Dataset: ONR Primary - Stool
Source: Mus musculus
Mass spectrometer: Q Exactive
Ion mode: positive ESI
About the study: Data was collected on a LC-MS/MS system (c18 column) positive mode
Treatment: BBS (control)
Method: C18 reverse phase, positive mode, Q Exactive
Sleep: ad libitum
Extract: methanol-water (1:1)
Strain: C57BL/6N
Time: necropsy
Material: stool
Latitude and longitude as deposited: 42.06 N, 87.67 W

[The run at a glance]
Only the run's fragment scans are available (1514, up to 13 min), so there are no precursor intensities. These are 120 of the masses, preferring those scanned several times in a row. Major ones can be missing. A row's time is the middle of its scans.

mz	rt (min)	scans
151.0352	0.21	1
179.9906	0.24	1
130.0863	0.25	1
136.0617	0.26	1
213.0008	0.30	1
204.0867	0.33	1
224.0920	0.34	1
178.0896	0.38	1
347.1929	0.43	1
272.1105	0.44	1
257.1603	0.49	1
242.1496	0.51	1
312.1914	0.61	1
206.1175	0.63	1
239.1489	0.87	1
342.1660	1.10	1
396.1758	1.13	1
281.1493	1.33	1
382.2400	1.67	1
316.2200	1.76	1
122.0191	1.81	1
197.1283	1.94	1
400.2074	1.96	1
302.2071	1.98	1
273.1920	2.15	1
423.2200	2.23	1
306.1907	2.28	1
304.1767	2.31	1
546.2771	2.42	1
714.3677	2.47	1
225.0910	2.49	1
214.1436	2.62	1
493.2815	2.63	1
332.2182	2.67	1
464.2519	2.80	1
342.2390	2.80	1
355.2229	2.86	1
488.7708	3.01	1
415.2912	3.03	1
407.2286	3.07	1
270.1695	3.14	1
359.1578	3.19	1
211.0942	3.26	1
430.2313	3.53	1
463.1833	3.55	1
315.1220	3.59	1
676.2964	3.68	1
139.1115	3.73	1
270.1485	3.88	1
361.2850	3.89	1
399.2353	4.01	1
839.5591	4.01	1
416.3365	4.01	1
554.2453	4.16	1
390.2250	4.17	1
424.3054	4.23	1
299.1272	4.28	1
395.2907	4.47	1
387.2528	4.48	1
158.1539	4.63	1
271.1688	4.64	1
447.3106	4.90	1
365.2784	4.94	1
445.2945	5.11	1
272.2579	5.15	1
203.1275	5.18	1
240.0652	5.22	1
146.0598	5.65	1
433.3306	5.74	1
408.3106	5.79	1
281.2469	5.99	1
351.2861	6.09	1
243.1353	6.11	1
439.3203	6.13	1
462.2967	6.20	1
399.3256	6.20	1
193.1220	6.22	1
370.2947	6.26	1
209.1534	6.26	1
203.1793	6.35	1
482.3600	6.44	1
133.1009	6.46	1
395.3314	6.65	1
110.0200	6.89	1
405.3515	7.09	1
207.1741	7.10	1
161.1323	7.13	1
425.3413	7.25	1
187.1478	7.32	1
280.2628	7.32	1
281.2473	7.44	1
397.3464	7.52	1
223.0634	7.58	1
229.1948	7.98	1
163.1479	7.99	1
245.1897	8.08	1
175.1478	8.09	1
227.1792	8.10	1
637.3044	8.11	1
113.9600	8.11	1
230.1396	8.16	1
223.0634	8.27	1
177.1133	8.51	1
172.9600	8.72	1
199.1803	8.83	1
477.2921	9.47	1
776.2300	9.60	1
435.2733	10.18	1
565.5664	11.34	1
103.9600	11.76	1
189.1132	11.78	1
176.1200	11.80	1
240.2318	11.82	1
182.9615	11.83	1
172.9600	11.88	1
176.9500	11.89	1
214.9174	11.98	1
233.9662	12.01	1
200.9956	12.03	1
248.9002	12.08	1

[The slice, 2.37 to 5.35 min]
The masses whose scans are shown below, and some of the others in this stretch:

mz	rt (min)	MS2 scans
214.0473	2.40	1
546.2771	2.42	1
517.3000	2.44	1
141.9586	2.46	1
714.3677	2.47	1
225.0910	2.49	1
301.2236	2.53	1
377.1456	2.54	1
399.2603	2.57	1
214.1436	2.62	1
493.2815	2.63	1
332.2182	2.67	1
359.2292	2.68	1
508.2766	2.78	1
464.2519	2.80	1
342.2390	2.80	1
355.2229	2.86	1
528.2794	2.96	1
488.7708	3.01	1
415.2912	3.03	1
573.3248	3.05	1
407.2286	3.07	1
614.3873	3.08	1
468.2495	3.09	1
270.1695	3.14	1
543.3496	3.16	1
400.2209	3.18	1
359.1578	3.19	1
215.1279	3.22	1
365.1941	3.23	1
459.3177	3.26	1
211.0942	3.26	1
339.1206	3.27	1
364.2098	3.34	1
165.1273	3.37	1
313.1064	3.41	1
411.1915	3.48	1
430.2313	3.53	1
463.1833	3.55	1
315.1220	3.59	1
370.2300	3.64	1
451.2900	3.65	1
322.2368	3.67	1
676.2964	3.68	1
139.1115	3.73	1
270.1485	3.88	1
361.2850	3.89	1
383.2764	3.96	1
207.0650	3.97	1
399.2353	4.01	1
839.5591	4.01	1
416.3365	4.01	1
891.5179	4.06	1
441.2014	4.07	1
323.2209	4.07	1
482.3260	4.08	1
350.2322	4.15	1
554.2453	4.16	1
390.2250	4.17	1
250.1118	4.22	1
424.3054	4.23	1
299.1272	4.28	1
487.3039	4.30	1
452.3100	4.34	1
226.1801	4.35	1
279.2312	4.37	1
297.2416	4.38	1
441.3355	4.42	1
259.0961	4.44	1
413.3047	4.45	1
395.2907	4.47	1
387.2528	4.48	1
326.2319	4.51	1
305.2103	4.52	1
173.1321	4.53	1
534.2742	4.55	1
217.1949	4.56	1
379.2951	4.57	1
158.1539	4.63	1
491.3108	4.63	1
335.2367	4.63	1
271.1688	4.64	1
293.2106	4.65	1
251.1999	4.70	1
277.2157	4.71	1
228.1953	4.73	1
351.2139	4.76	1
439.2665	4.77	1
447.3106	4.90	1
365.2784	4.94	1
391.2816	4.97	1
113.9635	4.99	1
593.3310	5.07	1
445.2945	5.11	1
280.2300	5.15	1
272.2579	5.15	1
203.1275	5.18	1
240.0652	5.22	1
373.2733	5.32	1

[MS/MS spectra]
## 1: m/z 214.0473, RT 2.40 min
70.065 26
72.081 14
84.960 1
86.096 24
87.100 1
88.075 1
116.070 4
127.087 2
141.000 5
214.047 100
Best ion formula, uncertain: C10H9NNaO3+. This ion alone may not settle the call.

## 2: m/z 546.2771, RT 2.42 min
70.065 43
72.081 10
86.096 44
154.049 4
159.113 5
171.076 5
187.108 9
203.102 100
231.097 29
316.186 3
Small ions: 171.076 C7H11N2O3+, 86.096 C5H12N+, 72.081 C4H10N+, 70.065 C4H8N+. Often a marker: 86.096 (leucine or isoleucine immonium), 70.065 (proline immonium); isomers are possible.

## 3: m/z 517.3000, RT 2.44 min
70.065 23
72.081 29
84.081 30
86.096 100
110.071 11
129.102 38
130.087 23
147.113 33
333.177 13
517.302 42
Best ion formula, uncertain: C22H41N6O8+.
Peak assignments: m/z 70.065 C4H8N+; m/z 72.081 C4H10N+; m/z 84.081 C5H10N+; m/z 86.096 C5H12N+; m/z 110.071 C5H8N3+; m/z 129.102 C6H13N2O+; m/z 130.087 C6H12NO2+; m/z 147.113 C6H15N2O2+; m/z 333.177 C13H25N4O6+; m/z 517.302 C22H41N6O8+ (precursor)

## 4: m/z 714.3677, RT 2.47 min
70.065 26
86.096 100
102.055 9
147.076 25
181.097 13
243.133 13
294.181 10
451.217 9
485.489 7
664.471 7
Ion C31H52N7O12+, likely [M+H]+ of C31H51N7O12; structure open.
Peak assignments: m/z 70.065 C4H8N+; m/z 86.096 C5H12N+; m/z 102.055 C4H8NO2+; m/z 147.076 C5H11N2O3+; m/z 181.097 C9H13N2O2+; m/z 243.133 C11H19N2O4+; m/z 294.181 C15H24N3O3+

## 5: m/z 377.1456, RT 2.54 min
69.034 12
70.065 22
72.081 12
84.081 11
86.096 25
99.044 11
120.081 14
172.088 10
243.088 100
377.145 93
Likely Riboflavin, Cc1cc2nc3c(=O)[nH]c(=O)nc-3n(CC(O)C(O)C(O)CO)c2cc1C (C17H20N4O6, [M+H]+).
Chance of each structure for C17H20N4O6 [M+H]+: Riboflavin, Cc1cc2nc3c(=O)[nH]c(=O)nc-3n(CC(O)C(O)C(O)CO)c2cc1C: 0.86; something else: 0.14
Peak assignments: m/z 69.034 C4H5O+; m/z 70.065 C4H8N+; m/z 72.081 C4H10N+; m/z 84.081 C5H10N+; m/z 86.096 C5H12N+; m/z 99.044 C5H7O2+; m/z 120.081 C8H10N+; m/z 172.088 C10H10N3+; m/z 243.088 C12H11N4O2+ from *n1c2nc(=O)[nH]c(=O)c-2nc2cc(C)c(C)cc21; m/z 377.145 C17H21N4O6+ (precursor)

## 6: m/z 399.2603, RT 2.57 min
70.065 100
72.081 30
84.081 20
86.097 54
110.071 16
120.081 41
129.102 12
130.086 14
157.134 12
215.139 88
Tentatively CCC(C)C(NC(=O)C1CCCN1C(=O)C(NC(=O)C(C)N)C(C)C)C(=O)O or a related isomer (C19H34N4O5, [M+H]+).
Chance of each structure for C19H34N4O5 [M+H]+: CCC(C)C(NC(=O)C1CCCN1C(=O)C(NC(=O)C(C)N)C(C)C)C(=O)O: 0.12; CCC(C)C(NC(=O)C1CCCN1C(=O)C(C)NC(=O)C(N)C(C)C)C(=O)O (in silico): 0.04; something else: 0.84
Peak assignments: m/z 70.065 C4H8N+; m/z 72.081 C4H10N+; m/z 84.081 C5H10N+; m/z 86.097 C5H12N+; m/z 110.071 C5H8N3+; m/z 120.081 C8H10N+; m/z 129.102 C6H13N2O+; m/z 130.086 C6H12NO2+; m/z 157.134 C8H17N2O+; m/z 215.139 C10H19N2O3+

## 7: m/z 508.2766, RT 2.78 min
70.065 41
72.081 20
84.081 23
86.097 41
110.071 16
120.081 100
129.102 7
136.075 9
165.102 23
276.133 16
Ion C24H38N5O7+, likely [M+H]+ of C24H37N5O7; structure open.
Chance of each structure for C24H37N5O7 [M+H]+: CC(C)CC(NC(=O)C(NC(=O)C(CCC(N)=O)NC(=O)C(N)Cc1ccccc1)C(C)O)C(=O)O (in silico): 0.07; CCC(C)C(NC(=O)C(NC(=O)C(CCC(N)=O)NC(=O)C(N)Cc1ccccc1)C(C)O)C(=O)O (in silico): 0.03; something else: 0.90
Peak assignments: m/z 70.065 C4H8N+; m/z 72.081 C4H10N+; m/z 84.081 C5H10N+; m/z 86.097 C5H12N+; m/z 110.071 C5H8N3+; m/z 120.081 C8H10N+; m/z 129.102 C6H13N2O+; m/z 136.075 C8H10NO+; m/z 165.102 C9H13N2O+; m/z 276.133 C14H18N3O3+

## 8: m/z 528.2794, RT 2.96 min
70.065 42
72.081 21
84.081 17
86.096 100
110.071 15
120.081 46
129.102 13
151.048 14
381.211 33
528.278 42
Ion C25H39N5NaO6+, likely [M+Na]+ of C25H39N5O6; structure open. Likely class: Polypeptides.
Peak assignments: m/z 70.065 C4H8N+; m/z 72.081 C4H10N+; m/z 84.081 C5H10N+; m/z 86.096 C5H12N+; m/z 110.071 C5H8N3+; m/z 120.081 C8H10N+; m/z 129.102 C6H13N2O+; m/z 151.048 C5H8N2NaO2+; m/z 381.211 C16H30N4NaO5+; m/z 528.278 C25H39N5NaO6+ (precursor)

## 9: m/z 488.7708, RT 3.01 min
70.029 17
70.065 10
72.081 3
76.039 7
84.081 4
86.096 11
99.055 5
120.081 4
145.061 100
Small ions: 145.061 C5H9N2O3+, 99.055 C4H7N2O+, 86.096 C5H12N+, 76.039 C2H6NO2+, 70.065 C4H8N+, 70.029 C3H4NO+.

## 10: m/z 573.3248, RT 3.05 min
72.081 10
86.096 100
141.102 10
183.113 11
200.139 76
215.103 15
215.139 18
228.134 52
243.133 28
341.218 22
Best ion formula, uncertain: C25H45N6O9+.
Peak assignments: m/z 72.081 C4H10N+; m/z 86.096 C5H12N+; m/z 141.102 C7H13N2O+; m/z 183.113 C9H15N2O2+; m/z 200.139 C9H18N3O2+; m/z 215.139 C10H19N2O3+; m/z 228.134 C10H18N3O3+; m/z 243.133 C11H19N2O4+

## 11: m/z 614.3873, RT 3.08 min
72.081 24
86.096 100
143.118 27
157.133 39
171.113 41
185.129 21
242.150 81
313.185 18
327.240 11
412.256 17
Ion C28H52N7O8+, likely [M+H]+ of C28H51N7O8; structure open.
Peak assignments: m/z 72.081 C4H10N+; m/z 86.096 C5H12N+; m/z 143.118 C7H15N2O+; m/z 157.133 C8H17N2O+; m/z 171.113 C8H15N2O2+; m/z 185.129 C9H17N2O2+; m/z 242.150 C11H20N3O3+; m/z 313.185 C13H29O8+; m/z 327.240 C16H31N4O3+; m/z 412.256 C19H34N5O5+

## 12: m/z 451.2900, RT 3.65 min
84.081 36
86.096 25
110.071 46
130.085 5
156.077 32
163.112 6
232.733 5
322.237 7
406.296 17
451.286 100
Small ions: 163.112 C11H15O+, 110.071 C5H8N3+, 86.096 C5H12N+, 84.081 C5H10N+. Often a marker: 110.071 (histidine immonium), 86.096 (leucine or isoleucine immonium), 84.081 (lysine or pipecolate immonium); isomers are possible.

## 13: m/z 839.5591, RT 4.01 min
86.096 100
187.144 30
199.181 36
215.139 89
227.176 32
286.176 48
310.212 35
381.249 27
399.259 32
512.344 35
Best ion formula, uncertain: C41H75N8O10+.
Peak assignments: m/z 86.096 C5H12N+; m/z 187.144 C9H19N2O2+; m/z 199.181 C11H23N2O+; m/z 215.139 C10H19N2O3+; m/z 227.176 C12H23N2O2+; m/z 286.176 C13H24N3O4+; m/z 310.212 C16H28N3O3+

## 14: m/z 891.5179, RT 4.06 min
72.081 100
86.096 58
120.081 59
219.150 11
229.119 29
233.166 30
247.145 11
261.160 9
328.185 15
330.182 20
Small ions: 120.081 C8H10N+, 86.096 C5H12N+, 72.081 C4H10N+. Often a marker: 120.081 (phenylalanine immonium), 86.096 (leucine or isoleucine immonium); isomers are possible.

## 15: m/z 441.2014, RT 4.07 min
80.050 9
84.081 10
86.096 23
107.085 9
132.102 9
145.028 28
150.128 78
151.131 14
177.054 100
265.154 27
Likely Diferuloyl putrescine, COc1cc(C=CC(=O)NCCCCNC(=O)C=Cc2ccc(O)c(OC)c2)ccc1O (C24H28N2O6, [M+H]+).
Chance of each structure for C24H28N2O6 [M+H]+: Diferuloyl putrescine, COc1cc(C=CC(=O)NCCCCNC(=O)C=Cc2ccc(O)c(OC)c2)ccc1O: 0.78; COc1cc(C=CC(=O)N(CCCCN)C(=O)C=Cc2ccc(O)c(OC)c2)ccc1O: 0.05; something else: 0.17
Peak assignments: m/z 80.050 C5H6N+; m/z 84.081 C5H10N+; m/z 86.096 C5H12N+; m/z 107.085 C8H11+; m/z 132.102 C6H14NO2+; m/z 145.028 C9H5O2+; m/z 150.128 C10H16N+; m/z 177.054 C10H9O3+ feruloyl acylium; m/z 265.154 C14H21N2O3+ from *NCCCCNC(=O)C=Cc1ccc(O)c(OC)c1

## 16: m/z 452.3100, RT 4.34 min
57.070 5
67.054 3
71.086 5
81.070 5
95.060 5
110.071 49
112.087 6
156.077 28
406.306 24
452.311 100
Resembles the [M+H-H2O]+ spectrum of His-CA (CC(CCC(=O)NC(Cc1c[nH]cn1)C(=O)O)C1CCC2C3C(O)CC4CC(O)CCC4(C)C3CC(O)C12C, m/z 528.3432); the precursor differs by -C6H4. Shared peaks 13, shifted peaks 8. Ion formula C24H42N3O5+. Treat the relationship as a lead only.
Peak assignments: m/z 57.070 C4H9+; m/z 67.054 C5H7+; m/z 71.086 C5H11+; m/z 81.070 C6H9+; m/z 95.060 C5H7N2+; m/z 110.071 C5H8N3+; m/z 112.087 C5H10N3+; m/z 156.077 C6H10N3O2+; m/z 452.311 C24H42N3O5+ (precursor)

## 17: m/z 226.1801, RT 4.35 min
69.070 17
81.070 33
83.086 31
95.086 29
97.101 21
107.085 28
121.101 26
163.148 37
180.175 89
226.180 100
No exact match. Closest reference: FA 13:1;O2 ([M+H-H2O]+ 227.1642), shifted by -0.9840 (+HN -O). 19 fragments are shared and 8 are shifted. Ion formula C13H24NO2+. Suggests O replaced by NH (such as acid to amide). The link is tentative.
Peak assignments: m/z 69.070 C5H9+; m/z 81.070 C6H9+; m/z 83.086 C6H11+; m/z 95.086 C7H11+; m/z 97.101 C7H13+; m/z 107.085 C8H11+; m/z 121.101 C9H13+; m/z 163.148 C12H19+; m/z 180.175 C12H22N+; m/z 226.180 C13H24NO2+ (precursor)

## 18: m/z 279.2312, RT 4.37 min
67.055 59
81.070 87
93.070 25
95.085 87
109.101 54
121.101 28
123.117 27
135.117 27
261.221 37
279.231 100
Ion formula C18H31O2+; adduct and structure open.
Peak assignments: m/z 67.055 C5H7+; m/z 81.070 C6H9+; m/z 93.070 C7H9+; m/z 95.085 C7H11+; m/z 109.101 C8H13+; m/z 121.101 C9H13+; m/z 123.117 C9H15+; m/z 135.117 C10H15+; m/z 261.221 C18H29O+; m/z 279.231 C18H31O2+ (precursor)

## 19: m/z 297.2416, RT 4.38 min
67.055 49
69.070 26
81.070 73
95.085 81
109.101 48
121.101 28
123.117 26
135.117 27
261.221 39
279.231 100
Ion formula C18H33O3+; adduct and structure open.
Peak assignments: m/z 67.055 C5H7+; m/z 69.070 C5H9+; m/z 81.070 C6H9+; m/z 95.085 C7H11+; m/z 109.101 C8H13+; m/z 121.101 C9H13+; m/z 123.117 C9H15+; m/z 135.117 C10H15+; m/z 261.221 C18H29O+; m/z 279.231 C18H31O2+

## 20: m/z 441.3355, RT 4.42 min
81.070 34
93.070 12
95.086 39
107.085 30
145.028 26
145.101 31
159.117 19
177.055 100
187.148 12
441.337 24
Ion formula C29H45O3+; adduct and structure open.
Peak assignments: m/z 81.070 C6H9+; m/z 93.070 C7H9+; m/z 95.086 C7H11+; m/z 107.085 C8H11+; m/z 145.028 C9H5O2+; m/z 145.101 C11H13+; m/z 159.117 C12H15+; m/z 177.055 C10H9O3+; m/z 187.148 C14H19+; m/z 441.337 C29H45O3+ (precursor)

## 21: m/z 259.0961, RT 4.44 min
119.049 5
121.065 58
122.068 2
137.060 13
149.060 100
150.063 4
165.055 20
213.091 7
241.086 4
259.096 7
C15H14O4, seen as [M+H]+; assigned to O-Desmethylangolensin, CC(C(=O)c1ccc(O)cc1O)c1ccc(O)cc1.
Chance of each structure for C15H14O4 [M+H]+: O-Desmethylangolensin, CC(C(=O)c1ccc(O)cc1O)c1ccc(O)cc1: 0.97; something else: 0.03
Peak assignments: m/z 119.049 C8H7O+; m/z 121.065 C8H9O+ from *C(C)c1ccc(O)cc1; m/z 137.060 C8H9O2+; m/z 149.060 C9H9O2+ from *C(=O)C(C)c1ccc(O)cc1; m/z 165.055 C9H9O3+ from *C(C)C(=O)c1ccc(O)cc1O; m/z 213.091 C14H13O2+; m/z 259.096 C15H15O4+ (precursor)

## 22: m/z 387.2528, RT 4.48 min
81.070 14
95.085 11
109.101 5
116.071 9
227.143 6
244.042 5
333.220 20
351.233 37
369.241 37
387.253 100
Ion formula C24H35O4+; adduct and structure open.
Peak assignments: m/z 81.070 C6H9+; m/z 95.085 C7H11+; m/z 109.101 C8H13+; m/z 227.143 C16H19O+; m/z 333.220 C24H29O+; m/z 351.233 C24H31O2+; m/z 369.241 C24H33O3+; m/z 387.253 C24H35O4+ (precursor)

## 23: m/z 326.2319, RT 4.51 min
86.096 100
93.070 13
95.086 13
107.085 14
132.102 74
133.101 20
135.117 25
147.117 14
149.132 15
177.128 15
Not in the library, but it fragments like JA-L-Ile (CCC=CCC1C(=O)CCC1CC(=O)NC(C(=O)O)C(C)CC) offset by +2.0157 = +H2. (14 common, 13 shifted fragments) That gives C18H31NO4 ([M+H]+). The formula is firmer than the structure.
Peak assignments: m/z 86.096 C5H12N+; m/z 93.070 C7H9+; m/z 95.086 C7H11+; m/z 107.085 C8H11+; m/z 132.102 C6H14NO2+; m/z 133.101 C10H13+; m/z 135.117 C10H15+; m/z 147.117 C11H15+; m/z 149.132 C11H17+; m/z 177.128 C12H17O+

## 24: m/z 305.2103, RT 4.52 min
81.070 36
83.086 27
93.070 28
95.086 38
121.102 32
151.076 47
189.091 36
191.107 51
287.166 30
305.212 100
Best ion formula, uncertain: C19H29O3+.
Peak assignments: m/z 81.070 C6H9+; m/z 83.086 C6H11+; m/z 93.070 C7H9+; m/z 95.086 C7H11+; m/z 121.102 C9H13+; m/z 151.076 C9H11O2+; m/z 189.091 C12H13O2+; m/z 191.107 C12H15O2+; m/z 305.212 C19H29O3+ (precursor)

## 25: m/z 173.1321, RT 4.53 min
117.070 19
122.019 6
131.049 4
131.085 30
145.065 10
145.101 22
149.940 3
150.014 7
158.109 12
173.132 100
Ion formula C13H17+; adduct and structure open.
Chance of each structure: 4,6,7-trimethyl-1,2,3,4-tetrahydronaphthalen-1-ol, Cc1cc2c(cc1C)C(O)CCC2C as [M+H-H2O]+: 0.10; 2,2,4,7-tetramethyl-1,3-dihydroinden-1-ol, Cc1ccc(C)c2c1CC(C)(C)C2O as [M+H-H2O]+: 0.04; 1,1,6-Trimethyl-1,2-dihydronaphthalene, Cc1ccc2c(c1)C=CCC2(C)C as [M+H]+: 0.03; something else: 0.83
Peak assignments: m/z 117.070 C9H9+; m/z 131.085 C10H11+; m/z 145.101 C11H13+; m/z 158.109 C12H14+•; m/z 173.132 C13H17+ (precursor)

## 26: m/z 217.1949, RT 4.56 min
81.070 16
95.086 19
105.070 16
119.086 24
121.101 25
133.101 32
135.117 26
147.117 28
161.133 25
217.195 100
Ion formula C16H25+; adduct and structure open.
Peak assignments: m/z 81.070 C6H9+; m/z 95.086 C7H11+; m/z 105.070 C8H9+; m/z 119.086 C9H11+; m/z 121.101 C9H13+; m/z 133.101 C10H13+; m/z 135.117 C10H15+; m/z 147.117 C11H15+; m/z 161.133 C12H17+; m/z 217.195 C16H25+ (precursor)

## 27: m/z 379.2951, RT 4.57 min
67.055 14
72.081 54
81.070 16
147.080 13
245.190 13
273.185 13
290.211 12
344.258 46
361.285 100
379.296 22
Ion C22H39N2O3+, likely [M+H]+ of C22H38N2O3; structure open.
Peak assignments: m/z 67.055 C5H7+; m/z 72.081 C4H10N+; m/z 81.070 C6H9+; m/z 147.080 C10H11O+; m/z 245.190 C17H25O+; m/z 290.211 C18H28NO2+; m/z 344.258 C22H34NO2+; m/z 361.285 C22H37N2O2+; m/z 379.296 C22H39N2O3+ (precursor)

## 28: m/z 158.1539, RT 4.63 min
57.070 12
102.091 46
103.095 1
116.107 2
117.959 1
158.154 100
Ion C9H20NO+, likely [M+H]+ of C9H19NO; structure open.
Peak assignments: m/z 57.070 C4H9+; m/z 102.091 C5H12NO+; m/z 158.154 C9H20NO+ (precursor)

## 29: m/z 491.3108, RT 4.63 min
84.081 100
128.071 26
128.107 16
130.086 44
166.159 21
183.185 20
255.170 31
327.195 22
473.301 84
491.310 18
Best ion formula, uncertain: C27H43N2O6+.
Peak assignments: m/z 84.081 C5H10N+; m/z 128.071 C6H10NO2+; m/z 128.107 C7H14NO+; m/z 130.086 C6H12NO2+; m/z 166.159 C11H20N+; m/z 183.185 C11H23N2+; m/z 255.170 C13H23N2O3+; m/z 327.195 C21H27O3+; m/z 473.301 C27H41N2O5+; m/z 491.310 C27H43N2O6+ (precursor)

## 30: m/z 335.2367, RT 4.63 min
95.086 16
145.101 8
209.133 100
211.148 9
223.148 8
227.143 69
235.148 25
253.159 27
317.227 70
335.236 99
Best ion formula, uncertain: C24H31O+.
Peak assignments: m/z 95.086 C7H11+; m/z 145.101 C11H13+; m/z 209.133 C16H17+; m/z 211.148 C16H19+; m/z 223.148 C17H19+; m/z 227.143 C16H19O+; m/z 235.148 C18H19+; m/z 253.159 C18H21O+; m/z 317.227 C24H29+; m/z 335.236 C24H31O+ (precursor)

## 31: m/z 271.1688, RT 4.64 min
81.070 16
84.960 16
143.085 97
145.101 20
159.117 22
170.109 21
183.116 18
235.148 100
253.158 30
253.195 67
Ion formula C18H23O2+; adduct and structure open.
Chance of each structure for C18H22O2 [M+H]+: 3beta-Hydroxy-5,7,9-estratrien-17-one, CC12CCc3c(ccc4c3CCC(O)C4)C1CCC2=O: 0.42; something else: 0.58
Peak assignments: m/z 81.070 C6H9+; m/z 143.085 C11H11+; m/z 145.101 C11H13+; m/z 159.117 C12H15+; m/z 170.109 C13H14+•; m/z 183.116 C14H15+; m/z 235.148 C18H19+; m/z 253.158 C18H21O+

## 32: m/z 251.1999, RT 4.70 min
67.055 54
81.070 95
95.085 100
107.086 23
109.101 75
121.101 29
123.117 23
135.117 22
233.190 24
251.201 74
Ion formula C16H27O2+; adduct and structure open. Likely class: Fatty Acyls.
Peak assignments: m/z 67.055 C5H7+; m/z 81.070 C6H9+; m/z 95.085 C7H11+; m/z 107.086 C8H11+; m/z 109.101 C8H13+; m/z 121.101 C9H13+; m/z 123.117 C9H15+; m/z 135.117 C10H15+; m/z 233.190 C16H25O+; m/z 251.201 C16H27O2+ (precursor)

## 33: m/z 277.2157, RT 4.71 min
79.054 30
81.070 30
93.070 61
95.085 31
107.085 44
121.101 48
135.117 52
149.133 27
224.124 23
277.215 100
Ion formula C18H29O2+; adduct and structure open.
Peak assignments: m/z 79.054 C6H7+; m/z 81.070 C6H9+; m/z 93.070 C7H9+; m/z 95.085 C7H11+; m/z 107.085 C8H11+; m/z 121.101 C9H13+; m/z 135.117 C10H15+; m/z 149.133 C11H17+; m/z 277.215 C18H29O2+ (precursor)

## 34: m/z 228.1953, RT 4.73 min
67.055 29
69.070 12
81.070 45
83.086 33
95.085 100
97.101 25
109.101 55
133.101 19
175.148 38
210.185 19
Ion formula C13H26NO2+; adduct and structure open.
Peak assignments: m/z 67.055 C5H7+; m/z 69.070 C5H9+; m/z 81.070 C6H9+; m/z 83.086 C6H11+; m/z 95.085 C7H11+; m/z 97.101 C7H13+; m/z 109.101 C8H13+; m/z 133.101 C10H13+; m/z 175.148 C13H19+; m/z 210.185 C13H24NO+

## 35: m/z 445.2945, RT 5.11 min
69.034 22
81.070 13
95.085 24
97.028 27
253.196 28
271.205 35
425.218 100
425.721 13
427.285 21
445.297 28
Best ion formula, uncertain: C27H41O5+.
Peak assignments: m/z 69.034 C4H5O+; m/z 81.070 C6H9+; m/z 95.085 C7H11+; m/z 97.028 C5H5O2+; m/z 253.196 C19H25+; m/z 271.205 C19H27O+; m/z 427.285 C27H39O4+; m/z 445.297 C27H41O5+ (precursor)

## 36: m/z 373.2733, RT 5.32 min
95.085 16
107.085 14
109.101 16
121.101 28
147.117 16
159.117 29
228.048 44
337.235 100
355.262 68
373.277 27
Ion formula C24H37O3+; adduct and structure open.
Peak assignments: m/z 95.085 C7H11+; m/z 107.085 C8H11+; m/z 109.101 C8H13+; m/z 121.101 C9H13+; m/z 147.117 C11H15+; m/z 159.117 C12H15+; m/z 355.262 C24H35O2+; m/z 373.277 C24H37O3+ (precursor)

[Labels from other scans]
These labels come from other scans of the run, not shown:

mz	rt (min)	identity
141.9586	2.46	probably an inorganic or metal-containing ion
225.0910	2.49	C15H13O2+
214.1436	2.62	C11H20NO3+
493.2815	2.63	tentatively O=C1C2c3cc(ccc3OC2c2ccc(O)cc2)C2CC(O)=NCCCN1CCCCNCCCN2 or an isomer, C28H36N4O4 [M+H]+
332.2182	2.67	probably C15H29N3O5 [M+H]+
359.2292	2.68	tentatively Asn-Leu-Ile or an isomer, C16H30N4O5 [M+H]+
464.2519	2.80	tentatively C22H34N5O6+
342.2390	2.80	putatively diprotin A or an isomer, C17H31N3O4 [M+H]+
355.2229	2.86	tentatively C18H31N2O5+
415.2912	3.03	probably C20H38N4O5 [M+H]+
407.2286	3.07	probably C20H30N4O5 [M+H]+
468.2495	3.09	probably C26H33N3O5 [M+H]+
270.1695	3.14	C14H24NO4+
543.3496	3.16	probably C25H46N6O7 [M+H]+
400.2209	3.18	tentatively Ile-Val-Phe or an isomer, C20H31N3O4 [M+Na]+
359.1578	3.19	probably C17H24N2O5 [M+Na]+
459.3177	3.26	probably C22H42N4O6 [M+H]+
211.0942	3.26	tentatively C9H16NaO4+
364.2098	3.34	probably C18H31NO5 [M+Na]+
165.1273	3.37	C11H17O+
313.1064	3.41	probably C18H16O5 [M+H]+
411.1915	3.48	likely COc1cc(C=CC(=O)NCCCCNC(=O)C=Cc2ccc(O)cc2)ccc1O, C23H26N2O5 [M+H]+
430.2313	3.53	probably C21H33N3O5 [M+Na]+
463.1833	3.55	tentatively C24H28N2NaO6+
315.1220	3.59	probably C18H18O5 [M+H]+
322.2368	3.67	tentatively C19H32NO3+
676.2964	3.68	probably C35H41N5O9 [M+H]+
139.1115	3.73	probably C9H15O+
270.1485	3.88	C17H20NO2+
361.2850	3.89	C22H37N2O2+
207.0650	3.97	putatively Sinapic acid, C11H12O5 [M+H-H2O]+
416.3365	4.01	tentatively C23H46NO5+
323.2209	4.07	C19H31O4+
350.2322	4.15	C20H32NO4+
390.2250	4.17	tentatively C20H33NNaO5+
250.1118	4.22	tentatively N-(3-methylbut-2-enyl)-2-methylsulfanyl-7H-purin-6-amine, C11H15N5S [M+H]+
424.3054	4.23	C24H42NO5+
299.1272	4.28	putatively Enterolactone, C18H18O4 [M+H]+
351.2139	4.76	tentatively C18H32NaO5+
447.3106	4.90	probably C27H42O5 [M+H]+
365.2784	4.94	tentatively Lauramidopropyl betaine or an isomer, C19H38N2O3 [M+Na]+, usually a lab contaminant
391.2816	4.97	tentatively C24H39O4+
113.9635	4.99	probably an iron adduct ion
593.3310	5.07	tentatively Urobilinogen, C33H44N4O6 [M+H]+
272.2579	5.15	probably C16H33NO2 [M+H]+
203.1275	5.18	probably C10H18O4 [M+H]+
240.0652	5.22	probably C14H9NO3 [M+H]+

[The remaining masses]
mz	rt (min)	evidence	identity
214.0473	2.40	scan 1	tentatively C10H9NNaO3+
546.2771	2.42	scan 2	no label
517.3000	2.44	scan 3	tentatively C22H41N6O8+
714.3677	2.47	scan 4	probably C31H51N7O12 [M+H]+
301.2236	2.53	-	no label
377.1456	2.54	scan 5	likely Riboflavin, C17H20N4O6 [M+H]+
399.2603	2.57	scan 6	tentatively CCC(C)C(NC(=O)C1CCCN1C(=O)C(NC(=O)C(C)N)C(C)C)C(=O)O or an isomer, C19H34N4O5 [M+H]+
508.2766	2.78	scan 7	probably C24H37N5O7 [M+H]+
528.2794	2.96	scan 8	probably C25H39N5O6 [M+Na]+
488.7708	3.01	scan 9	no label
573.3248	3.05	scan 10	tentatively C25H45N6O9+
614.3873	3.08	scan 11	probably C28H51N7O8 [M+H]+
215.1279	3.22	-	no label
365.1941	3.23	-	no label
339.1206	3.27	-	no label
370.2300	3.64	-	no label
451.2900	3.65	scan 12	no label
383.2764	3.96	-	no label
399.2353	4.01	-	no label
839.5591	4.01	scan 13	tentatively C41H75N8O10+
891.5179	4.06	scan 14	no label
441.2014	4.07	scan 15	likely Diferuloyl putrescine, C24H28N2O6 [M+H]+
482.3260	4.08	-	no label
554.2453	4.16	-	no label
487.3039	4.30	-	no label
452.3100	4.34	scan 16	C24H42N3O5+
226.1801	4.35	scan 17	C13H24NO2+
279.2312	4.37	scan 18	C18H31O2+
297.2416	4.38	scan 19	C18H33O3+
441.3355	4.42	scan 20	C29H45O3+
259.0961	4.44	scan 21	O-Desmethylangolensin, C15H14O4 [M+H]+
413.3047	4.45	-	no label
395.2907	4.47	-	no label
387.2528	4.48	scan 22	C24H35O4+
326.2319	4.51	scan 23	probably C18H31NO4 [M+H]+
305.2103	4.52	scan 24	tentatively C19H29O3+
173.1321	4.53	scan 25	C13H17+
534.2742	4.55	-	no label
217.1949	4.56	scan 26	C16H25+
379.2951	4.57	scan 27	probably C22H38N2O3 [M+H]+
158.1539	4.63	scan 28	probably C9H19NO [M+H]+
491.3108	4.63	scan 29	tentatively C27H43N2O6+
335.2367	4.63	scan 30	tentatively C24H31O+
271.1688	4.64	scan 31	C18H23O2+
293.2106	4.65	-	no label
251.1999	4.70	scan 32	C16H27O2+
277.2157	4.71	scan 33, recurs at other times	C18H29O2+ (perhaps background, or a peak's tail)
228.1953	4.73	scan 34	C13H26NO2+
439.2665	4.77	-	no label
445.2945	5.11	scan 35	tentatively C27H41O5+
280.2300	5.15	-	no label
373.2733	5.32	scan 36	C24H37O3+